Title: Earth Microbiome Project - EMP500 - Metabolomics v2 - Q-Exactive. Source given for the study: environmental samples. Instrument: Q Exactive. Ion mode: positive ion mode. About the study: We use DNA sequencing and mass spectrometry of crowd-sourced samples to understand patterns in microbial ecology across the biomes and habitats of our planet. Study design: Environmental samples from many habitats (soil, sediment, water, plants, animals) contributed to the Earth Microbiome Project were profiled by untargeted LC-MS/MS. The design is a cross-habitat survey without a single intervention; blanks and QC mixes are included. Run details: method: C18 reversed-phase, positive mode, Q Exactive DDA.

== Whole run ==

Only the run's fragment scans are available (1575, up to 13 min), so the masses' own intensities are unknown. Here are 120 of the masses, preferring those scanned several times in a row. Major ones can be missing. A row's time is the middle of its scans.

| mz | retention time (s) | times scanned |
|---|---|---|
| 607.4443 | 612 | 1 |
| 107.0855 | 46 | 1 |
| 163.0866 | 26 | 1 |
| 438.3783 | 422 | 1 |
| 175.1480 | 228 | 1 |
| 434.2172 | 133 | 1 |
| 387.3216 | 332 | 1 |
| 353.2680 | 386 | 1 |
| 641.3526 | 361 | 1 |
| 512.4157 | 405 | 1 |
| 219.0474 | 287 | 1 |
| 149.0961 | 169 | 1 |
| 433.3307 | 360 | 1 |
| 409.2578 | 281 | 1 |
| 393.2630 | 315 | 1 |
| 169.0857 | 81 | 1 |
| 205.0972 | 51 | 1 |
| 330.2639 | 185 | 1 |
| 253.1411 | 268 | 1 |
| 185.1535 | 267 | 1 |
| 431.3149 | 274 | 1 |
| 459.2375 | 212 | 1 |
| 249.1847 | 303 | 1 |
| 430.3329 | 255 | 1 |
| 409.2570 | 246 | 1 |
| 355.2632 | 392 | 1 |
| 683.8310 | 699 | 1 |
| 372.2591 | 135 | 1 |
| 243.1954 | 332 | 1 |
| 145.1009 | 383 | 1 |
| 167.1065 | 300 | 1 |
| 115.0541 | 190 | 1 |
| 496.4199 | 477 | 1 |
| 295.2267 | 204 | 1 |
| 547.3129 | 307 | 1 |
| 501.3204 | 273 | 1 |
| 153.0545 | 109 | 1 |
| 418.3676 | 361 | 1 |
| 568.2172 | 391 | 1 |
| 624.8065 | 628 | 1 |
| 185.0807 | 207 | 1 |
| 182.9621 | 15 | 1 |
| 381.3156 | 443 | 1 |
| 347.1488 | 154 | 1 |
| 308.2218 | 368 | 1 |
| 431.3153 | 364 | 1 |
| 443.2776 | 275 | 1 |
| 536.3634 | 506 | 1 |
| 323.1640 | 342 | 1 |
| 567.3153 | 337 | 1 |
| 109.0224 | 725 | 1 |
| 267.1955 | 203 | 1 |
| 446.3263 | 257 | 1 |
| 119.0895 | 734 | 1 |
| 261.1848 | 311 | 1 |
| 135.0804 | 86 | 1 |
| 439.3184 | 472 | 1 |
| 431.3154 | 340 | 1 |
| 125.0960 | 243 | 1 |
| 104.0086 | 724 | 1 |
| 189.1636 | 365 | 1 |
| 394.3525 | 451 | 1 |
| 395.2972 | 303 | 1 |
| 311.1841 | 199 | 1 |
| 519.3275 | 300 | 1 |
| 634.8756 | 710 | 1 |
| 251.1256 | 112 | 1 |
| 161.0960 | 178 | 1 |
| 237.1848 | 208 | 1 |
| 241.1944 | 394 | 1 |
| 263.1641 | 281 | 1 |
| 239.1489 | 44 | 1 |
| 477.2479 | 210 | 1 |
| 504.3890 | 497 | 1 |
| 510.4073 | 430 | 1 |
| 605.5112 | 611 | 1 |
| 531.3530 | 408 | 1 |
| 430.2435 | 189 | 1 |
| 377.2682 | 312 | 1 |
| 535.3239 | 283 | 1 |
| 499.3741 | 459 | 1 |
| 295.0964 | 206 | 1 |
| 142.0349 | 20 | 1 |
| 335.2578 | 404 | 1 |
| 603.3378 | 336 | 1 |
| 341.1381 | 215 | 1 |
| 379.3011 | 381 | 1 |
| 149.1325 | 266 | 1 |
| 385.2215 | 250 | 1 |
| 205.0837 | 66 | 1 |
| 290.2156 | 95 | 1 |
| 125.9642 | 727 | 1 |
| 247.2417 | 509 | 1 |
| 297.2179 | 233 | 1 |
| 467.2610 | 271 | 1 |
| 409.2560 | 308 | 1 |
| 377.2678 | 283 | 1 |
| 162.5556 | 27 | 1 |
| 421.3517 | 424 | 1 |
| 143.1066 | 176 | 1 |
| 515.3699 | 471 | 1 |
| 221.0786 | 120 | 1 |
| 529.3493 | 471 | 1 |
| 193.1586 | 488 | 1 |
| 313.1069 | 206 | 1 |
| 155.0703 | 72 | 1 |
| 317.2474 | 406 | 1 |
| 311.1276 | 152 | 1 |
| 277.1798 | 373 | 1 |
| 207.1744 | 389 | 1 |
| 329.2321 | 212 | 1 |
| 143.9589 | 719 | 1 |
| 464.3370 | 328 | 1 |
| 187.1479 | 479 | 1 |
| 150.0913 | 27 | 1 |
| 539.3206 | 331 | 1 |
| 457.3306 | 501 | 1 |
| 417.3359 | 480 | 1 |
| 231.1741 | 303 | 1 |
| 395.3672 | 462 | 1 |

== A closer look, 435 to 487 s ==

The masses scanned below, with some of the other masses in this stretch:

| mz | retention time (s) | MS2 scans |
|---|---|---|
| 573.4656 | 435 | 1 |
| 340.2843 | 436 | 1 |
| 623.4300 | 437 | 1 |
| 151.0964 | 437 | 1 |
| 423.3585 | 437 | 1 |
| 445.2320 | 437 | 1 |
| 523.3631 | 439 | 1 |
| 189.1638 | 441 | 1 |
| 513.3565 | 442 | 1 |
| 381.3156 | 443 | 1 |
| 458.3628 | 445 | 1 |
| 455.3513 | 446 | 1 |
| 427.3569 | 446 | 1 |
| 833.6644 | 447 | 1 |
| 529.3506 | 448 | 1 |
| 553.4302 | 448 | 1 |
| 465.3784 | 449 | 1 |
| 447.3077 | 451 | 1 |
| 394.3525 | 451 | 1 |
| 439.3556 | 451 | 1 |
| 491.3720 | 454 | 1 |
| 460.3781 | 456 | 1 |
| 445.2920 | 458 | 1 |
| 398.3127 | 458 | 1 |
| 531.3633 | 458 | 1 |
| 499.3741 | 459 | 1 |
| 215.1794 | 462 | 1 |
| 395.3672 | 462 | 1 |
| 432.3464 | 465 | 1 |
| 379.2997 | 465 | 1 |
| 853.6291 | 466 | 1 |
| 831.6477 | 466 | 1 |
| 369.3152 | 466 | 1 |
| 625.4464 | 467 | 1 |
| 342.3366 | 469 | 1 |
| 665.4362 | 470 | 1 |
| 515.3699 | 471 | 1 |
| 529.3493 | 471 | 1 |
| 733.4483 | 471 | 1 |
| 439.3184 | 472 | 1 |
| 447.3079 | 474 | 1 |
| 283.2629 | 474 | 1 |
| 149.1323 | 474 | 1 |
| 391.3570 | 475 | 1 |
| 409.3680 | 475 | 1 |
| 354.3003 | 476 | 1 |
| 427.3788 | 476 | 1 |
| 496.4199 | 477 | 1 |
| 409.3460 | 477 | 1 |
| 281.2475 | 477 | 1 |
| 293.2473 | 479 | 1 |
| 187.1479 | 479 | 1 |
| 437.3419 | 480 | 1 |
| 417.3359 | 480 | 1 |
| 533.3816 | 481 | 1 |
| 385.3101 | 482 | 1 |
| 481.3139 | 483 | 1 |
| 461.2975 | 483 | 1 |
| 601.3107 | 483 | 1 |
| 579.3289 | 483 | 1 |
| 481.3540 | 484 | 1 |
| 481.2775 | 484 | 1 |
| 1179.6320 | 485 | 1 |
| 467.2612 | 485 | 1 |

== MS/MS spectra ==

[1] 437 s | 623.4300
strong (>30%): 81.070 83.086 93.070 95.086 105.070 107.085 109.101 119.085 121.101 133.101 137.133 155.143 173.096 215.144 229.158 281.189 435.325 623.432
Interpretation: Ion formula C39H59O6+; adduct and structure open. (p = 0.96).
Assigned peaks: 623.432: C39H59O6+ precursor | 435.325: C30H43O2+ | 281.189: C20H25O+ | 229.158: C16H21O+ | 215.144: C15H19O+ | 173.096: C12H13O+ | 155.143: C10H19O+ | 137.133: C10H17+ | 119.085: C9H11+ | 109.101: C8H13+ | 107.085: C8H11+ | 105.070: C8H9+ | 95.086: C7H11+ | 93.070: C7H9+ | 83.086: C6H11+ | 81.070: C6H9+

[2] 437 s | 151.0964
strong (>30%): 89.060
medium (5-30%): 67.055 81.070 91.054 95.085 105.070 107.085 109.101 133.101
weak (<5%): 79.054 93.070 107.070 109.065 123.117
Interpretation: Likely formula C6H14O4 ([M+H]+, ion C6H15O4+). (p = 0.99). Class: Organooxygen compounds.
Assigned peaks: 89.060: C4H9O2+ (C2H6O2 lost) | 67.055: C5H7+
Possible structures for C6H14O4 [M+H]+ (probability): Triethylene glycol, OCCOCCOCCO, p=56% | other, p=44%

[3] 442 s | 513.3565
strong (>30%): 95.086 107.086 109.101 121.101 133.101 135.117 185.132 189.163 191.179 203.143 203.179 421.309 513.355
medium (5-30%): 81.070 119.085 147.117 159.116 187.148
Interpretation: Best ion formula, uncertain: C32H49O5+. A better scan would help confirm this. (p = 0.78).
Assigned peaks: 513.355: C32H49O5+ precursor | 203.179: C15H23+ | 203.143: C14H19O+ | 191.179: C14H23+ | 189.163: C14H21+ | 187.148: C14H19+ | 185.132: C14H17+ | 159.116: C12H15+ | 147.117: C11H15+ | 135.117: C10H15+ | 119.085: C9H11+ | 109.101: C8H13+ | 107.086: C8H11+ | 95.086: C7H11+ | 81.070: C6H9+

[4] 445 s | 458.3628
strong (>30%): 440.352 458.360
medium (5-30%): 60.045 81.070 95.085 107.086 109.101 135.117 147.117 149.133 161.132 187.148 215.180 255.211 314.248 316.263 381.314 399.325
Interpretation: Ion formula C29H48NO3+; adduct and structure open. (p = 1.00). Class: Steroids and steroid derivatives.
Assigned peaks: 458.360: C29H48NO3+ precursor | 440.352: C29H46NO2+ (H2O lost) | 399.325: C27H43O2+ (C2H5NO lost) | 381.314: C27H41O+ (C2H7NO2 lost) | 316.263: C21H34NO+ | 314.248: C21H32NO+ | 255.211: C19H27+ | 215.180: C16H23+ | 187.148: C14H19+ | 161.132: C12H17+ | 149.133: C11H17+ | 147.117: C11H15+ | 135.117: C10H15+ | 109.101: C8H13+ | 107.086: C8H11+ | 95.085: C7H11+ | 81.070: C6H9+ | 60.045: C2H6NO+

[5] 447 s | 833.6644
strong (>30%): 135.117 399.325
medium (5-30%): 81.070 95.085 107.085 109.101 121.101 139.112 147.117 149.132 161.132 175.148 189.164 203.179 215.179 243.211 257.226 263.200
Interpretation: Best ion formula, uncertain: C54H89O6+. (p = 0.78).
Assigned peaks: 399.325: C27H43O2+ | 263.200: C17H27O2+ | 257.226: C19H29+ | 243.211: C18H27+ | 215.179: C16H23+ | 203.179: C15H23+ | 189.164: C14H21+ | 175.148: C13H19+ | 161.132: C12H17+ | 149.132: C11H17+ | 147.117: C11H15+ | 139.112: C9H15O+ | 135.117: C10H15+ | 109.101: C8H13+ | 107.085: C8H11+ | 95.085: C7H11+ | 81.070: C6H9+

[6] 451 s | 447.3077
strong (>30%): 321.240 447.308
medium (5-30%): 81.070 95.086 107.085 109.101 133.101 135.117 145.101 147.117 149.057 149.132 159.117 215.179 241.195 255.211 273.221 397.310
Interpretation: Ion formula C25H44NaO5+; adduct and structure open. Another ion of the same compound would help confirm this. (p = 0.91).
Assigned peaks: 447.308: C25H44NaO5+ precursor | 321.240: C18H34NaO3+ | 273.221: C19H29O+ | 241.195: C18H25+ | 215.179: C16H23+ | 159.117: C12H15+ | 149.132: C11H17+ | 149.057: C7H10NaO2+ | 147.117: C11H15+ | 135.117: C10H15+ | 109.101: C8H13+ | 107.085: C8H11+ | 95.086: C7H11+ | 81.070: C6H9+

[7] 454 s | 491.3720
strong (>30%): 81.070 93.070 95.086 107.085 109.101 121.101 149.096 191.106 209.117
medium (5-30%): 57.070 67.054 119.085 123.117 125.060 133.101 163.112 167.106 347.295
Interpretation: Ion formula C30H51O5+; adduct and structure open. (p = 1.00).
Assigned peaks: 347.295: C23H39O2+ | 209.117: C12H17O3+ | 191.106: C12H15O2+ | 167.106: C10H15O2+ | 163.112: C11H15O+ | 149.096: C10H13O+ | 125.060: C7H9O2+ | 123.117: C9H15+ | 119.085: C9H11+ | 109.101: C8H13+ | 107.085: C8H11+ | 95.086: C7H11+ | 93.070: C7H9+ | 81.070: C6H9+ | 67.054: C5H7+ | 57.070: C4H9+

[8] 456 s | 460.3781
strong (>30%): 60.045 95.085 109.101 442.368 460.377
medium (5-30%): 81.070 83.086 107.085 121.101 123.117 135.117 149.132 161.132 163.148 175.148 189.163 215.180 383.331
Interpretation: Likely formula C29H49NO3 ([M+H]+, ion C29H50NO3+). (p = 0.84).
Assigned peaks: 460.377: C29H50NO3+ precursor | 442.368: C29H48NO2+ (H2O lost) | 383.331: C27H43O+ (C2H7NO2 lost) | 215.180: C16H23+ | 189.163: C14H21+ | 175.148: C13H19+ | 163.148: C12H19+ | 161.132: C12H17+ | 149.132: C11H17+ | 135.117: C10H15+ | 123.117: C9H15+ | 109.101: C8H13+ | 107.085: C8H11+ | 95.085: C7H11+ | 83.086: C6H11+ | 81.070: C6H9+ | 60.045: C2H6NO+
Possible structures for C29H49NO3 [M+H]+ (probability): CC(=O)NC1CCC2(C)C(CCC3C2CCC2(C)C(C(C)CCCC(C)C(=O)O)CCC32)C1 (in silico), p=19% | other, p=81%

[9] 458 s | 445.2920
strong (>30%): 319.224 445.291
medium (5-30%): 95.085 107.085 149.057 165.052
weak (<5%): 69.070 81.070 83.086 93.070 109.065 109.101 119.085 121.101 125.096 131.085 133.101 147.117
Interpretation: Ion formula C25H42NaO5+; adduct and structure open. Another ion of the same compound would help confirm this. (p = 0.93).
Assigned peaks: 445.291: C25H42NaO5+ precursor | 319.224: C18H32NaO3+ | 165.052: C7H10NaO3+ | 149.057: C7H10NaO2+ | 107.085: C8H11+ | 95.085: C7H11+ | 81.070: C6H9+

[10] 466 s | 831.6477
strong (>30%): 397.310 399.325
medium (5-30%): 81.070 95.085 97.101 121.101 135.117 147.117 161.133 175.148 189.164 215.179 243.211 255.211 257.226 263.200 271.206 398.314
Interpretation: Small ions: 161.133 C12H17+, 147.117 C11H15+, 135.117 C10H15+, 97.101 C7H13+, 95.085 C7H11+, 81.070 C6H9+.

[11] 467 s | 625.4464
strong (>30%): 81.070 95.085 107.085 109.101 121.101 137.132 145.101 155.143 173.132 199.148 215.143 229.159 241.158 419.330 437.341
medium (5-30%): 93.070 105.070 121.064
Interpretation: Ion formula C39H61O6+; adduct and structure open. A better scan would help confirm this. (p = 0.91).
Assigned peaks: 437.341: C30H45O2+ | 419.330: C30H43O+ | 241.158: C17H21O+ | 229.159: C16H21O+ | 215.143: C15H19O+ | 199.148: C15H19+ | 173.132: C13H17+ | 155.143: C10H19O+ | 137.132: C10H17+ | 121.064: C8H9O+ | 109.101: C8H13+ | 107.085: C8H11+ | 105.070: C8H9+ | 95.085: C7H11+ | 93.070: C7H9+ | 81.070: C6H9+

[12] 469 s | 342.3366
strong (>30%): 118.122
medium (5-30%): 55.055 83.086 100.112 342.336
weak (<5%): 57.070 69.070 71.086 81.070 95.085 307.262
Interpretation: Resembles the [M+H]+ spectrum of Pentadecanoyl Ethanolamide (CCCCCCCCCCCCCCC(=O)NCCO, m/z 286.2741); the precursor differs by +C4H8. 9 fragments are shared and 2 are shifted. Formula C21H43NO2, [M+H]+. Probably C4H8 more (longer chain); the site is not known. Treat the relationship as a lead only.
Assigned peaks: 342.336: C21H44NO2+ precursor | 118.122: C6H16NO+ | 95.085: C7H11+ | 83.086: C6H11+ | 81.070: C6H9+ | 71.086: C5H11+ | 69.070: C5H9+ | 57.070: C4H9+ | 55.055: C4H7+

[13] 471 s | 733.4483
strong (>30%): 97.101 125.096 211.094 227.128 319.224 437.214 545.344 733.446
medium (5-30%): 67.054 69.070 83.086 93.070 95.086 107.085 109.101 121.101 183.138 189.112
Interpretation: Best ion formula, uncertain: C39H66NaO11+.
Assigned peaks: 733.446: C39H66NaO11+ precursor | 545.344: C30H50NaO7+ | 437.214: C21H34NaO8+ | 319.224: C18H32NaO3+ | 227.128: C12H19O4+ | 211.094: C9H16NaO4+ | 189.112: C9H17O4+ | 183.138: C11H19O2+ | 125.096: C8H13O+ | 109.101: C8H13+ | 107.085: C8H11+ | 97.101: C7H13+ | 95.086: C7H11+ | 93.070: C7H9+ | 83.086: C6H11+ | 69.070: C5H9+ | 67.054: C5H7+

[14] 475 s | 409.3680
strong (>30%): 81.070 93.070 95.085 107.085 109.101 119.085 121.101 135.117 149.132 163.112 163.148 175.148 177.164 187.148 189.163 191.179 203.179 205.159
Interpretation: Best ion formula, uncertain: C26H49O3+. (p = 0.81).
Assigned peaks: 205.159: C14H21O+ | 203.179: C15H23+ | 191.179: C14H23+ | 189.163: C14H21+ | 187.148: C14H19+ | 177.164: C13H21+ | 175.148: C13H19+ | 163.148: C12H19+ | 163.112: C11H15O+ | 149.132: C11H17+ | 135.117: C10H15+ | 119.085: C9H11+ | 109.101: C8H13+ | 107.085: C8H11+ | 95.085: C7H11+ | 93.070: C7H9+ | 81.070: C6H9+

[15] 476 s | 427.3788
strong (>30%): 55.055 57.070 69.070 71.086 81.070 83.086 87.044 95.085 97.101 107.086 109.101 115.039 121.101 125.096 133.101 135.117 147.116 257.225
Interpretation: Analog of MG 24:1; mass difference -14.0157, -CH2. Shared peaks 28, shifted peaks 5. That gives C26H50O4 ([M+H]+). Probably one CH2 fewer (demethylated form or lower homolog); the site is not known. The formula is firmer than the structure.
Assigned peaks: 147.116: C11H15+ | 135.117: C10H15+ | 125.096: C8H13O+ | 109.101: C8H13+ | 107.086: C8H11+ | 97.101: C7H13+ | 95.085: C7H11+ | 83.086: C6H11+ | 81.070: C6H9+ | 71.086: C5H11+ | 69.070: C5H9+ | 57.070: C4H9+ | 55.055: C4H7+

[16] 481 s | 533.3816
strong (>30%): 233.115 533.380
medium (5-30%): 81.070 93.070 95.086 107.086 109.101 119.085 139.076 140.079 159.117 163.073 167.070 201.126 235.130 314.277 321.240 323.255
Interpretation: Small ions: 159.117 C12H15+, 139.076 C8H11O2+, 119.085 C9H11+, 109.101 C8H13+, 107.086 C8H11+, 95.086 C7H11+, 93.070 C7H9+, 81.070 C6H9+.

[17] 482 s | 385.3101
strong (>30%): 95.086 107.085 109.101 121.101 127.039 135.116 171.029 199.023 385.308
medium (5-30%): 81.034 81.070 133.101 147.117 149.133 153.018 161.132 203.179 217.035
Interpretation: Ion formula C26H41O2+; adduct and structure open. A better scan would help confirm this. (p = 0.98).
Assigned peaks: 385.308: C26H41O2+ precursor | 203.179: C15H23+ | 161.132: C12H17+ | 149.133: C11H17+ | 147.117: C11H15+ | 135.116: C10H15+ | 109.101: C8H13+ | 107.085: C8H11+ | 95.086: C7H11+ | 81.070: C6H9+ | 81.034: C5H5O+

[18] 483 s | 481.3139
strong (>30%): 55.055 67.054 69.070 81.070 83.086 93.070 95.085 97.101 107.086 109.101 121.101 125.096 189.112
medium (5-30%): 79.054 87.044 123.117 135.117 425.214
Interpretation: Small ions: 135.117 C10H15+, 125.096 C8H13O+, 123.117 C9H15+, 109.101 C8H13+, 107.086 C8H11+, 97.101 C7H13+, 95.085 C7H11+, 93.070 C7H9+, 87.044 C4H7O2+, 83.086 C6H11+, 81.070 C6H9+, 79.054 C6H7+, 69.070 C5H9+, 67.054 C5H7+, 55.055 C4H7+.

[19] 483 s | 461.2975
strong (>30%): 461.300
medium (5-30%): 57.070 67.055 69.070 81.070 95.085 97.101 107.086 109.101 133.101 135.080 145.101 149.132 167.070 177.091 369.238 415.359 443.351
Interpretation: Small ions: 149.132 C11H17+, 135.080 C9H11O+, 109.101 C8H13+, 107.086 C8H11+, 97.101 C7H13+, 95.085 C7H11+, 81.070 C6H9+, 69.070 C5H9+, 67.055 C5H7+.

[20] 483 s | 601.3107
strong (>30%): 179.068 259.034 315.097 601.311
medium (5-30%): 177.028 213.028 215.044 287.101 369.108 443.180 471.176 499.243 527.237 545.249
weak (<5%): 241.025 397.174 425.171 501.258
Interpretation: Likely formula C28H51O10P ([M+Na]+, ion C28H51NaO10P+). (p = 0.82).
Assigned peaks: 601.311: C28H51NaO10P+ precursor | 545.249: C24H43NaO10P+ (C4H8 lost) | 527.237: C24H41NaO9P+ (C4H10O lost) | 499.243: C23H41NaO8P+ | 471.176: C20H33NaO9P+ | 443.180: C19H33NaO8P+ | 425.171: C19H31NaO7P+ | 369.108: C15H23NaO7P+ | 315.097: C12H21NaO6P+ | 287.101: C11H21NaO5P+ | 259.034: C8H13NaO6P+ | 215.044: C7H13NaO4P+ | 213.028: C7H11NaO4P+ | 179.068: C8H12NaO3+ | 177.028: C4H11NaO4P+

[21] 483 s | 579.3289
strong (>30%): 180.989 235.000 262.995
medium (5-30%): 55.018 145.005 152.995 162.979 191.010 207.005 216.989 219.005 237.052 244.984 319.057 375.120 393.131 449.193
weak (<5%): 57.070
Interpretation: Elutes with scan 20, and the two masses fit one molecule, C28H51O10P, as [M+Na]+ there and [M+H]+ here. The ion is then C28H52O10P+.
Assigned peaks: 449.193: C20H34O9P+ | 393.131: C16H26O9P+ | 262.995: C8H8O8P+ | 244.984: C8H6O7P+ | 237.052: C8H14O6P+ | 235.000: C7H8O7P+ | 219.005: C7H8O6P+ | 216.989: C7H6O6P+ | 207.005: C6H8O6P+ | 191.010: C6H8O5P+ | 180.989: C4H6O6P+ | 162.979: C4H4O5P+ | 152.995: C3H6O5P+ | 145.005: C5H6O3P+ | 57.070: C4H9+ | 55.018: C3H3O+

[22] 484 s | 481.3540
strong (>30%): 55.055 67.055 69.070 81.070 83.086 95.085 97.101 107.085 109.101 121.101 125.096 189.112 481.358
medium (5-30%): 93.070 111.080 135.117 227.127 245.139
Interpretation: Best ion formula, uncertain: C28H49O6+. (p = 0.81).
Assigned peaks: 481.358: C28H49O6+ precursor | 245.139: C12H21O5+ | 227.127: C12H19O4+ | 189.112: C9H17O4+ | 135.117: C10H15+ | 125.096: C8H13O+ | 111.080: C7H11O+ | 109.101: C8H13+ | 107.085: C8H11+ | 97.101: C7H13+ | 95.085: C7H11+ | 93.070: C7H9+ | 83.086: C6H11+ | 81.070: C6H9+ | 69.070: C5H9+ | 67.055: C5H7+ | 55.055: C4H7+

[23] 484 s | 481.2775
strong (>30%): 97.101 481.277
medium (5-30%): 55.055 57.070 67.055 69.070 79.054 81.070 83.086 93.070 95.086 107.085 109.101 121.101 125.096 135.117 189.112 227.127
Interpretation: Likely formula C24H42O8 ([M+Na]+, ion C24H42NaO8+). (p = 0.87). Class: Carboxylic acids and derivatives. Another ion of the same compound would help confirm this.
Assigned peaks: 481.277: C24H42NaO8+ precursor | 227.127: C12H19O4+ | 189.112: C9H17O4+ | 135.117: C10H15+ | 125.096: C8H13O+ | 109.101: C8H13+ | 107.085: C8H11+ | 97.101: C7H13+ | 95.086: C7H11+ | 93.070: C7H9+ | 83.086: C6H11+ | 81.070: C6H9+ | 79.054: C6H7+ | 69.070: C5H9+ | 67.055: C5H7+ | 57.070: C4H9+ | 55.055: C4H7+

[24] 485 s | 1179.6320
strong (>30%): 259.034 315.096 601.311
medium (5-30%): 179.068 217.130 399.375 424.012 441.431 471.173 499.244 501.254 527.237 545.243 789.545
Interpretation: Elutes with scan 20, and the two masses fit one molecule, C28H51O10P, as [M+Na]+ there and [2M+Na]+ here. So this ion is probably C56H102NaO20P2+.
Assigned peaks: 471.173: C36H23O+ | 441.431: C28H57O3+ | 315.096: C12H21NaO6P+ | 259.034: C8H13NaO6P+ | 179.068: C8H12NaO3+

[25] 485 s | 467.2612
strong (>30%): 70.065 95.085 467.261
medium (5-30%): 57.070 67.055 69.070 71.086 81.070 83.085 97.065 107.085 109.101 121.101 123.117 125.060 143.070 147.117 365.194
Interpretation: Small ions: 147.117 C11H15+, 143.070 C7H11O3+, 125.060 C7H9O2+, 123.117 C9H15+, 109.101 C8H13+, 107.085 C8H11+, 97.065 C6H9O+, 95.085 C7H11+, 83.085 C6H11+, 81.070 C6H9+, 71.086 C5H11+, 70.065 C4H8N+, 69.070 C5H9+, 67.055 C5H7+. Commonly read as 70.065 (proline immonium), though other structures fit.

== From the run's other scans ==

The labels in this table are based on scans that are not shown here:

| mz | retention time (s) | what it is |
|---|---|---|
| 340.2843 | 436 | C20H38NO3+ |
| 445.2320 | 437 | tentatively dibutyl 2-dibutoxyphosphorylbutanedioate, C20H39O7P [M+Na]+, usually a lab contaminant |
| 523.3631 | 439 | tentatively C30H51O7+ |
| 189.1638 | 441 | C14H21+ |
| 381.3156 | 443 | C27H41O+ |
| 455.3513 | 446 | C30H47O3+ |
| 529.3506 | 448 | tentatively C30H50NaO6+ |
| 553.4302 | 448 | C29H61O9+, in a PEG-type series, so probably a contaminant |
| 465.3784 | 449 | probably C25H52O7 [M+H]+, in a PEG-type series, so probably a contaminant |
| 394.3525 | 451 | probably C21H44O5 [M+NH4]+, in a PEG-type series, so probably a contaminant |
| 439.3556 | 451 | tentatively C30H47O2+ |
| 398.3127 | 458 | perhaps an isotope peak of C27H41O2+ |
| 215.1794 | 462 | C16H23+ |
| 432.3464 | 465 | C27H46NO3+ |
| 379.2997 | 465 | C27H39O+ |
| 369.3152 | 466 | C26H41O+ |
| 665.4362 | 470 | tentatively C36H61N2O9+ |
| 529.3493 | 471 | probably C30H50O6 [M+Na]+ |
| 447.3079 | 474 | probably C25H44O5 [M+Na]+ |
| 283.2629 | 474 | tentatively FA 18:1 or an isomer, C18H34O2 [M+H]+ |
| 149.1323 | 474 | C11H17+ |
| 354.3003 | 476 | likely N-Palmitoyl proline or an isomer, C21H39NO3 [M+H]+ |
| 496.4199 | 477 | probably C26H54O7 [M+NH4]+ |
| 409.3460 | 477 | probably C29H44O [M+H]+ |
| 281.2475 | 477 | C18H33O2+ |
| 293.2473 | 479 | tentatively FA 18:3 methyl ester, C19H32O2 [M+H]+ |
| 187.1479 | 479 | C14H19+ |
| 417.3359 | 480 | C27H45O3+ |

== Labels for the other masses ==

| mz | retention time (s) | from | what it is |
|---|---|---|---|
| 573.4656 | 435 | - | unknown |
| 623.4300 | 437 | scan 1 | C39H59O6+ |
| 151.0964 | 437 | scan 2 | probably C6H14O4 [M+H]+ |
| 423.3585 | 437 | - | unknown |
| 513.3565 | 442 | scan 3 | tentatively C32H49O5+ |
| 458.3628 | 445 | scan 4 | C29H48NO3+ |
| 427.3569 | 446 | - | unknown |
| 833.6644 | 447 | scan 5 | tentatively C54H89O6+ |
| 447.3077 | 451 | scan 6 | probably C25H44NaO5+ |
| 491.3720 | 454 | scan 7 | C30H51O5+ |
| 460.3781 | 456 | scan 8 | probably C29H49NO3 [M+H]+ |
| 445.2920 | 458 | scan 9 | probably C25H42NaO5+ |
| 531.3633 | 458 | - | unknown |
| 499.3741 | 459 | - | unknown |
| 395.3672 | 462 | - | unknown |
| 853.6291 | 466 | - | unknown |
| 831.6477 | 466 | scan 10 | unknown |
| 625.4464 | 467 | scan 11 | probably C39H61O6+ |
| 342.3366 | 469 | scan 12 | probably C21H43NO2 [M+H]+ |
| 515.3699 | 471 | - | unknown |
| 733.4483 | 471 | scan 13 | tentatively C39H66NaO11+ |
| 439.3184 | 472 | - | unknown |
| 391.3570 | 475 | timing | probably [M+H-2H2O]+ of the molecule that gives 427.3788 (C26H50O4) |
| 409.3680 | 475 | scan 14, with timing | probably [M+H-H2O]+ of the molecule that gives 427.3788 (C26H50O4) |
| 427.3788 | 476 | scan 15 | probably C26H50O4 [M+H]+ |
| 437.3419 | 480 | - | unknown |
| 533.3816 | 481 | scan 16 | unknown |
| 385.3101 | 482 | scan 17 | probably C26H41O2+ |
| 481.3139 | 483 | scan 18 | unknown |
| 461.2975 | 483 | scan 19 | unknown |
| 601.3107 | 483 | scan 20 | probably C28H51O10P [M+Na]+ |
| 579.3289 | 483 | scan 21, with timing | probably [M+H]+ of the molecule that gives 601.3107 (C28H51O10P) |
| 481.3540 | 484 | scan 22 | tentatively C28H49O6+ |
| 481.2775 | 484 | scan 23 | probably C24H42O8 [M+Na]+ |
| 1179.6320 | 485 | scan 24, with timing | probably [2M+Na]+ of the molecule that gives 601.3107 (C28H51O10P) |
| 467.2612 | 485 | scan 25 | unknown |

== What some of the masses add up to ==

- At 476 s, 3 masses probably come from one molecule, C26H50O4: 427.3788 [M+H]+, 409.3680 [M+H-H2O]+ and 391.3570 [M+H-2H2O]+.
- At 483 s, 3 masses probably come from one molecule, C28H51O10P: 601.3107 [M+Na]+, 579.3289 [M+H]+ and 1179.6320 [2M+Na]+.